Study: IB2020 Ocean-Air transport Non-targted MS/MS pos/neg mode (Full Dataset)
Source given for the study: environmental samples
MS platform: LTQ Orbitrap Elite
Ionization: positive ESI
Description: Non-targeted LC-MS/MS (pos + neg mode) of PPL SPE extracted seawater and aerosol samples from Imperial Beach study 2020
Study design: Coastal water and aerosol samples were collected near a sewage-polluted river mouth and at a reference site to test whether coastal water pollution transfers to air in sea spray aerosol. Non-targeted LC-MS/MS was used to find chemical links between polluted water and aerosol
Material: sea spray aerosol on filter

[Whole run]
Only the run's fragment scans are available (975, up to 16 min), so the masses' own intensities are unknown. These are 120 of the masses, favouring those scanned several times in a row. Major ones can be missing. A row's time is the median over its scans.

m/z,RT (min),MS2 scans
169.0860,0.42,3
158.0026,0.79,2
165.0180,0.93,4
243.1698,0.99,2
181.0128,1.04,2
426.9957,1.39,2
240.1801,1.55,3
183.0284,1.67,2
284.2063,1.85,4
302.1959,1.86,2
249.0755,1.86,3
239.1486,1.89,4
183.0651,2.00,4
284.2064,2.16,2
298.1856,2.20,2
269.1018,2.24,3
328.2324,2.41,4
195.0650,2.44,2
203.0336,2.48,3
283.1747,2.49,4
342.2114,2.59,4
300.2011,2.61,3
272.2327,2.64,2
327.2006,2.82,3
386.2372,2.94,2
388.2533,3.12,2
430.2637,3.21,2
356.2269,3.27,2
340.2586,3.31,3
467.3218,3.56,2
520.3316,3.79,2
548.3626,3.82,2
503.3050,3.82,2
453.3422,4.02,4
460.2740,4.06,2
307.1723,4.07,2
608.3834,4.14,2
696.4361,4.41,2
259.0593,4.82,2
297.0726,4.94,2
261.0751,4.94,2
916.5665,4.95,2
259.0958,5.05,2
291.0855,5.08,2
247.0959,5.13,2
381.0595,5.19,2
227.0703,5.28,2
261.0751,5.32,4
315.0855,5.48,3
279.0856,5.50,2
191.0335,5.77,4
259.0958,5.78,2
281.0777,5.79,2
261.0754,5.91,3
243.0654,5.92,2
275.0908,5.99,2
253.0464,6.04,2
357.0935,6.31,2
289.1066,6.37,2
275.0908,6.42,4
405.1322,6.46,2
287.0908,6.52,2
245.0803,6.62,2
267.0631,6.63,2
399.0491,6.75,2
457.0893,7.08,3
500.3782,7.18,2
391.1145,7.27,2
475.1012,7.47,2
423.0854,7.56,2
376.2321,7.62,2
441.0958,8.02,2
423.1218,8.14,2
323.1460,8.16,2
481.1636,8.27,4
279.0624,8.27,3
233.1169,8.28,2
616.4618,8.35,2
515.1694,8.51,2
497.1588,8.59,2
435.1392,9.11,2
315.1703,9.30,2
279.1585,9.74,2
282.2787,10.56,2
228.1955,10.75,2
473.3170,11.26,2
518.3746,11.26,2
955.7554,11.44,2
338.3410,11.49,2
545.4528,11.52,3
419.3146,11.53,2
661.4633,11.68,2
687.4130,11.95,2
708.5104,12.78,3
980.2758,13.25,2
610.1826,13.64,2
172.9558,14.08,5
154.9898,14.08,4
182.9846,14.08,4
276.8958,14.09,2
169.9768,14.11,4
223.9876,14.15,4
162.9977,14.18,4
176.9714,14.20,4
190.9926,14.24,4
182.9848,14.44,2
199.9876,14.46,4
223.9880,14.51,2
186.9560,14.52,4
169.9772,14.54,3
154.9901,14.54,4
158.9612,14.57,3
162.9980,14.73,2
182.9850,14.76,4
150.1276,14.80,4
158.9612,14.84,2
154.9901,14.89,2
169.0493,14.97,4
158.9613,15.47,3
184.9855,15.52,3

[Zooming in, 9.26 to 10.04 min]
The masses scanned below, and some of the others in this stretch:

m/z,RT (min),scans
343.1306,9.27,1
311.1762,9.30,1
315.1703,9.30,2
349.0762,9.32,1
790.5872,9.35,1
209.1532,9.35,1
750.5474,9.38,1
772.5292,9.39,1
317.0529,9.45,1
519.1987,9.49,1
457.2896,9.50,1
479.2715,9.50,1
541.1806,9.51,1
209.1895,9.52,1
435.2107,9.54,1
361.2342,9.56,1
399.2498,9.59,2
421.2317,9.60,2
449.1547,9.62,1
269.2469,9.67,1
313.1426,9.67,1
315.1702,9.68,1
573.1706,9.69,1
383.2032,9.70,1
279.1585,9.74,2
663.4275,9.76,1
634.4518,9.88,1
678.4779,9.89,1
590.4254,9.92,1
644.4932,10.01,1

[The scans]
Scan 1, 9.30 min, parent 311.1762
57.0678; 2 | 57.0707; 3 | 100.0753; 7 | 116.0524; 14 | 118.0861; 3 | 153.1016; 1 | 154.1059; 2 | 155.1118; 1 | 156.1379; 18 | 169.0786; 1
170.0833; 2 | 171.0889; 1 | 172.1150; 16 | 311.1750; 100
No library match. No formula scored well. Low-mass fragments fit 156.1379 C9H18NO+, 118.0861 C5H12NO2+, 100.0753 C5H10NO+.

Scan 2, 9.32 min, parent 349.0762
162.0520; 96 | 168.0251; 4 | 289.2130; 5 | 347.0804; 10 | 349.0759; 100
C15H11F6N2O+; most likely C15H10F6N2O as [M+H]+. No structure assigned. Estimated probability 0.99. Likely class: Benzene and substituted derivatives.
Structure candidates for C15H10F6N2O [M+H]+, most likely first: 45% 1,3-bis[3-(trifluoromethyl)phenyl]urea, O=C(Nc1cccc(C(F)(F)F)c1)Nc1cccc(C(F)(F)F)c1; 55% none of these

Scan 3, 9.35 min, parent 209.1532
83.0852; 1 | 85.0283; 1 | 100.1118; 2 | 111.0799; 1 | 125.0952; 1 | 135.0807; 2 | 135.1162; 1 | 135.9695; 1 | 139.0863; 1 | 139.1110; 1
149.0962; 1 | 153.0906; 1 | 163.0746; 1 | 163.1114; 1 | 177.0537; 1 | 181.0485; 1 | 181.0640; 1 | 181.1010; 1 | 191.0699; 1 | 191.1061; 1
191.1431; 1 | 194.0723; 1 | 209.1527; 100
The ion is C13H21O2+. Estimated probability 0.93.

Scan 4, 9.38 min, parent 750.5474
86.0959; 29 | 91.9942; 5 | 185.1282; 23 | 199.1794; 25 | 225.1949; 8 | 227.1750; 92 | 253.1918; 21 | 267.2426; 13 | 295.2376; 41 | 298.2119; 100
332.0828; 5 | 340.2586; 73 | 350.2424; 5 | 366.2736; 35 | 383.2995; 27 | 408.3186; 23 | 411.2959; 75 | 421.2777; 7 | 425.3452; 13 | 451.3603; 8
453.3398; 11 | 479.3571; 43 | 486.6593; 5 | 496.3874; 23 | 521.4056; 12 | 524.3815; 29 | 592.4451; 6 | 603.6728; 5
Fragments: 479.3571 C26H47N4O4+, 411.2959 C21H39N4O4+, 340.2586 C18H34N3O3+, 298.2119 C15H28N3O3+, 295.2376 C17H31N2O2+, 227.1750 C12H23N2O2+. C39H72N7O7+; most likely C39H71N7O7 as [M+H]+. No structure assigned. Estimated probability 0.96. Likely class: Carboxylic acids and derivatives.
Structure candidates for C39H71N7O7 [M+H]+, most likely first: 13% CC(C)CC1NC(=O)C(C)NC(=O)C(CC(C)C)NC(=O)C(CC(C)C)NC(=O)C(CC(C)C)NC(=O)C(CC(C)C)NC(=O)C(CC(C)C)NC1=O (in silico); 87% none of these

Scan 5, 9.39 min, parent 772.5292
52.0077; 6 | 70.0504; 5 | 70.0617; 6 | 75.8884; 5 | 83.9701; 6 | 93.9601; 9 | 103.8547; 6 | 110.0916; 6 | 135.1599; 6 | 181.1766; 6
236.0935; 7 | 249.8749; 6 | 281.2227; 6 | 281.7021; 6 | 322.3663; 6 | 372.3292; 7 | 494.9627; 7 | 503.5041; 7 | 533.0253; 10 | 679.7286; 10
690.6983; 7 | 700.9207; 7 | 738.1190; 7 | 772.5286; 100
Elutes with scan 4, and the two masses fit one molecule, C39H71N7O7, as [M+H]+ there and [M+Na]+ here. So this ion is probably C39H71N7NaO7+.

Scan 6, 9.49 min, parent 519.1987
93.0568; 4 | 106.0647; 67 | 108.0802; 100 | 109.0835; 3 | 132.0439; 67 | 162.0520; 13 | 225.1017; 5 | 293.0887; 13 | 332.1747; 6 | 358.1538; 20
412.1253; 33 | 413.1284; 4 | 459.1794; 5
Assigned ions: 132.0439 C8H6NO+, 108.0802 C7H10N+. C29H26F3N4O2+; most likely C29H25F3N4O2 as [M+H]+. No structure assigned. Estimated probability 0.86. Likely class: Benzene and substituted derivatives.

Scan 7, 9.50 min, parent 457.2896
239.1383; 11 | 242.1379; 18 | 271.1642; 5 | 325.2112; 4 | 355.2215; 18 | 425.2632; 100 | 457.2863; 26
Fragments: 425.2632 C22H37N2O6+, 355.2215 C18H31N2O5+, 242.1379 C12H20NO4+. Best ion formula, uncertain: C23H41N2O7+. Estimated probability 0.64.

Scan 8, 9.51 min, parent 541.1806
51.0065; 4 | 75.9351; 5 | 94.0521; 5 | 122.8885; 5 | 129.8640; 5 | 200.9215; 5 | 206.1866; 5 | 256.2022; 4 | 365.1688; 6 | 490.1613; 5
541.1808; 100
Comes out with scan 6, and the two masses fit one molecule, C29H25F3N4O2, as [M+H]+ there and [M+Na]+ here. That would make the ion C29H25F3N4NaO2+.

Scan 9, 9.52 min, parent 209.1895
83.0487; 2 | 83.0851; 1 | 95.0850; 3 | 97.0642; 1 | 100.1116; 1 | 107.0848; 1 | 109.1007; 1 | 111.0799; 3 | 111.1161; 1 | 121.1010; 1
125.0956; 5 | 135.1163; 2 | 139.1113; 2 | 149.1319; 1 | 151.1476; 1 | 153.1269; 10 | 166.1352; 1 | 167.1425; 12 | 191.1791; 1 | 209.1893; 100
Fragment formulas: 167.1425 C11H19O+, 153.1269 C10H17O+. The ion is C14H25O+. Estimated probability 1.00.

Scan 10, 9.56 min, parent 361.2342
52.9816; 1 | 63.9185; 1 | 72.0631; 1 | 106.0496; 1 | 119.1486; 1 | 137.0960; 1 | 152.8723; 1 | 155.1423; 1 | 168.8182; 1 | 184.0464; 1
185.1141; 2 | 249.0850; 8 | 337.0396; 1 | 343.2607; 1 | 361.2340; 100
The ion is C20H34NaO4+. A better scan would help confirm this.

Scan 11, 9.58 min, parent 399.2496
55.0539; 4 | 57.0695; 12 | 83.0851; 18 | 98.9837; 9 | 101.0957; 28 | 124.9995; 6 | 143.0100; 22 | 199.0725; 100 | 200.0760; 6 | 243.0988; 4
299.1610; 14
Fragments: 199.0725 C6H16O5P+, 143.0100 C2H8O5P+, 101.0957 C6H13O+. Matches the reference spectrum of Tri(butoxyethyl)phosphate. Formula C18H39O7P, ion [M+H]+, structure CCCCOCCOP(=O)(OCCOCCCC)OCCOCCCC. Class: Organic acids and derivatives / Organic phosphoric acids and derivatives.

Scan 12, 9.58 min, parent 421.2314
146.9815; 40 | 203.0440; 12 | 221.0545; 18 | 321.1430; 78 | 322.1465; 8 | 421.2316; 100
Elutes with scan 11, and together they fit one molecule, C18H39O7P, as [M+H]+ there and [M+Na]+ here. That would make the ion C18H39NaO7P+.
Structure candidates for C18H39O7P [M+Na]+, most likely first: 17% Tri(butoxyethyl)phosphate, CCCCOCCOP(=O)(OCCOCCCC)OCCOCCCC; 83% none of these

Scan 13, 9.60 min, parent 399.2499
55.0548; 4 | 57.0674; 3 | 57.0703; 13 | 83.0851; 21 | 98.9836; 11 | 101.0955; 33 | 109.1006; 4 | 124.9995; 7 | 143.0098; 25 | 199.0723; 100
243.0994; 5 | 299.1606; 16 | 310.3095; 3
Assigned ions: 199.0723 C6H16O5P+, 101.0955 C6H13O+. [M+H]+ of C18H39O7P. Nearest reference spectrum Tri(butoxyethyl)phosphate, CCCCOCCOP(=O)(OCCOCCCC)OCCOCCCC; the fit is partial, so an isomer is as likely. Belongs to Organic acids and derivatives / Organic phosphoric acids and derivatives.

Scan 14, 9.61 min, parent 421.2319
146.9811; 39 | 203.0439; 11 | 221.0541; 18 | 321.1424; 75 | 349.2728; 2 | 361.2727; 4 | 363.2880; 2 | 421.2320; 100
Elutes with scan 11, and the two masses fit one molecule, C18H39O7P, as [M+H]+ there and [M+Na]+ here. So this ion is probably C18H39NaO7P+.
Structure candidates for C18H39O7P [M+Na]+, most likely first: 17% Tri(butoxyethyl)phosphate, CCCCOCCOP(=O)(OCCOCCCC)OCCOCCCC; 83% none of these

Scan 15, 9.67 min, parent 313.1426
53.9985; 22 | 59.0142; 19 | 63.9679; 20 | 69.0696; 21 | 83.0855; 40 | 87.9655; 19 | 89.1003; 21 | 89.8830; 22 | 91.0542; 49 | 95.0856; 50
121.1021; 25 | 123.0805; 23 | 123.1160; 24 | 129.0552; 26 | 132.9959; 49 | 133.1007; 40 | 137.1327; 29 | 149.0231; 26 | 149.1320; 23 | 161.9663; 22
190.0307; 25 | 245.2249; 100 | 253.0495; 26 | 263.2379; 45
C19H21O4+; most likely C19H20O4 as [M+H]+. No structure assigned.

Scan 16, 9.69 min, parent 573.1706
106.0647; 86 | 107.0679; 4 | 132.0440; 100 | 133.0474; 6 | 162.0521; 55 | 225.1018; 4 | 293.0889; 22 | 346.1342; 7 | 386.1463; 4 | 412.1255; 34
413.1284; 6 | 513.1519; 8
Assigned ions: 132.0440 C8H6NO+, 106.0647 C7H8N+. Tentatively O=C(Nc1ccc(Cc2ccc(NC(=O)Nc3ccccc3C(F)(F)F)cc2)cc1)Nc1ccccc1C(F)(F)F (C29H22F6N4O2, [M+H]+). Estimated probability 0.56. Likely class: Benzene and substituted derivatives.
Structure candidates for C29H22F6N4O2 [M+H]+, most likely first: 56% O=C(Nc1ccc(Cc2ccc(NC(=O)Nc3ccccc3C(F)(F)F)cc2)cc1)Nc1ccccc1C(F)(F)F; 11% O=C(Nc1ccc(Cc2ccc(NC(=O)Nc3cccc(C(F)(F)F)c3)cc2)cc1)Nc1cccc(C(F)(F)F)c1; 33% none of these

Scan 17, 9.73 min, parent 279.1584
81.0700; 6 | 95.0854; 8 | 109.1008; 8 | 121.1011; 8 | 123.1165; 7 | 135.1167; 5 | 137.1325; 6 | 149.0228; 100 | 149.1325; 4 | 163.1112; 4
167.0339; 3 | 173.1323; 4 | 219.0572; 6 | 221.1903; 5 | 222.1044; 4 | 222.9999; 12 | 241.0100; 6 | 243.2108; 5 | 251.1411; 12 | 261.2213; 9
Fragments: 149.0228 C8H5O3+, 109.1008 C8H13+, 95.0854 C7H11+. C16H23O4+; most likely C16H22O4 as [M+H]+. No structure assigned. Estimated probability 0.95. Likely class: Benzene and substituted derivatives.
Structure candidates for C16H22O4 [M+H]+, most likely first: 24% Octyl hydrogen phthalate, CCCCCCCCOC(=O)c1ccccc1C(=O)O; 9% Dibutyl phthalate, CCCCOC(=O)c1ccccc1C(=O)OCCCC; 5% 1-O-butyl 2-O-tert-butyl benzene-1,2-dicarboxylate, CCCCOC(=O)c1ccccc1C(=O)OC(C)(C)C; 62% none of these

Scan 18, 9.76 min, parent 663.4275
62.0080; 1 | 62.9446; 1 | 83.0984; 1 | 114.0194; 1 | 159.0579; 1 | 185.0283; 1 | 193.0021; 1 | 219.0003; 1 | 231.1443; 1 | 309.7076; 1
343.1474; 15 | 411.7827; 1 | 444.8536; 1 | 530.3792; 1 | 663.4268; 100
The ion is C32H64NaO12+. This ion alone may not settle the call.

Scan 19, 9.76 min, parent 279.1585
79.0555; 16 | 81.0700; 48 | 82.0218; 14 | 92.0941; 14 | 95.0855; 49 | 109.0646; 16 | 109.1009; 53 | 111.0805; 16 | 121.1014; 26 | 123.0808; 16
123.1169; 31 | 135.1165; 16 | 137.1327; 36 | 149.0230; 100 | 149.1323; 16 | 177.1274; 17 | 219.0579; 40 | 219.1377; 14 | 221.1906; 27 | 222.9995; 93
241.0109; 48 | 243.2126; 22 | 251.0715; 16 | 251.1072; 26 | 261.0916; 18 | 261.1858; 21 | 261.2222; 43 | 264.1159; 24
Assigned product ions: 149.0230 C8H5O3+, 137.1327 C10H17+, 123.1169 C9H15+, 109.1009 C8H13+, 95.0855 C7H11+, 81.0700 C6H9+. The ion is C16H23O4+.

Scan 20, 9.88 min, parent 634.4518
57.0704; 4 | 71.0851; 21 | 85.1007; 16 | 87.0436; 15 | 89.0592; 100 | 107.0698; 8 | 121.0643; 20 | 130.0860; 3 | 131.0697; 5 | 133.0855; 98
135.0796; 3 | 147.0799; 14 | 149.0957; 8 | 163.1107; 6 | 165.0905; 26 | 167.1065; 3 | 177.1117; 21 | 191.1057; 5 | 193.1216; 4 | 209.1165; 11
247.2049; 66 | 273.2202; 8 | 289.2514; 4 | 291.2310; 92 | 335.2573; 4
Assigned ions: 291.2310 C19H31O2+, 133.0855 C6H13O3+, 89.0592 C4H9O2+. C33H60O10, seen as [M+NH4]+. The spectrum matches Nonoxynol-9, O(CCOCCOCCOCCOCCO)CCOCCOCCOCCOc1ccc(CCCCCCCCC)cc1 (MSI level 2). Compound class: Benzenoids > Phenol ethers.

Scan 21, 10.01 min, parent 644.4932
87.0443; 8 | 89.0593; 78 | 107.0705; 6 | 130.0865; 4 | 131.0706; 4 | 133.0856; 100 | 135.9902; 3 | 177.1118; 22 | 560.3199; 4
Assigned product ions: 177.1118 C8H17O4+, 133.0856 C6H13O3+, 89.0593 C4H9O2+. C32H70NO11+; most likely C32H66O11 as [M+NH4]+. No structure assigned. Estimated probability 0.87. Likely class: Organooxygen compounds.
Structure candidates for C32H66O11 [M+NH4]+, most likely first: 37% CCCCCCCCCCCCOCCOCCOCCOCCOCCOCCOCCOCCOCCOCCO; 6% CC(C)CC(C)CC(CC(C)C)OCCOCCOCCOCCOCCOCCOCCOCCOCCOCCO; 4% CCCCCCCCCCC(C)OCCOCCOCCOCCOCCOCCOCCOCCOCCOCCO (in silico); 53% none of these

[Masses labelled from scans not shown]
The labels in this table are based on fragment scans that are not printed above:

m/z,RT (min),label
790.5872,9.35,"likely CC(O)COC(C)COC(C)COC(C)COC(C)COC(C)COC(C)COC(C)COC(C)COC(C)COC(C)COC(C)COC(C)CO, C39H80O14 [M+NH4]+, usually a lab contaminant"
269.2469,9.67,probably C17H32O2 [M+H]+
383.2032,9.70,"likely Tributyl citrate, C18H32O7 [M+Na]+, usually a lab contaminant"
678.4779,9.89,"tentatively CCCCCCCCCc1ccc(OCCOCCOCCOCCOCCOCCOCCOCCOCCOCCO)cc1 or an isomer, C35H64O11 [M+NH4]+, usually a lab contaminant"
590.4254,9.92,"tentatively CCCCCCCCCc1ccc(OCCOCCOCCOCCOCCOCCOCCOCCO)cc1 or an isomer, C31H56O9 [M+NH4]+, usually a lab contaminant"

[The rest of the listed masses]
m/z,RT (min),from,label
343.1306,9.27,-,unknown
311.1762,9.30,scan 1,unknown
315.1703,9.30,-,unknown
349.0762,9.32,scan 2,probably C15H10F6N2O [M+H]+
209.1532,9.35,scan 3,C13H21O2+
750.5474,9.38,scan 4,probably C39H71N7O7 [M+H]+
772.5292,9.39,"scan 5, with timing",probably [M+Na]+ of the molecule that gives 750.5474 (C39H71N7O7)
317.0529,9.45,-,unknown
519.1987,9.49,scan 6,probably C29H25F3N4O2 [M+H]+
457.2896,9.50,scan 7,tentatively C23H41N2O7+
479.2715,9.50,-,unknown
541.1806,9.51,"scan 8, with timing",probably [M+Na]+ of the molecule that gives 519.1987 (C29H25F3N4O2)
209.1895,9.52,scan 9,C14H25O+
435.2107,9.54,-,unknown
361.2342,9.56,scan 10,probably C20H34NaO4+
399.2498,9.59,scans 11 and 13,"putatively Tri(butoxyethyl)phosphate, C18H39O7P [M+H]+, usually a lab contaminant"
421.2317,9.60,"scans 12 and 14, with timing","probably [M+Na]+ of the molecule that gives 399.2498 (putatively Tri(butoxyethyl)phosphate), usually a lab contaminant"
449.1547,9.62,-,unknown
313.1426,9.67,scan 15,probably C19H20O4 [M+H]+
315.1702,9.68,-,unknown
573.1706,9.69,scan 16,"tentatively O=C(Nc1ccc(Cc2ccc(NC(=O)Nc3ccccc3C(F)(F)F)cc2)cc1)Nc1ccccc1C(F)(F)F, C29H22F6N4O2 [M+H]+"
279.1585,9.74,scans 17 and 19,probably C16H22O4 [M+H]+
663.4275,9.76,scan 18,probably C32H64NaO12+
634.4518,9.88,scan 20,"putatively Nonoxynol-9, C33H60O10 [M+NH4]+, usually a lab contaminant"
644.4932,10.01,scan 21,probably C32H66O11 [M+NH4]+

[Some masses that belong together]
- At 9.38 min, 2 masses probably come from one molecule, C39H71N7O7: 750.5474 [M+H]+ and 772.5292 [M+Na]+.
- At 9.49 min, 2 masses probably come from one molecule, C29H25F3N4O2: 519.1987 [M+H]+ and 541.1806 [M+Na]+.
- At 9.59 min, 2 masses probably come from one molecule, putatively Tri(butoxyethyl)phosphate (C18H39O7P), usually a lab contaminant: 399.2498 [M+H]+ and 421.2317 [M+Na]+.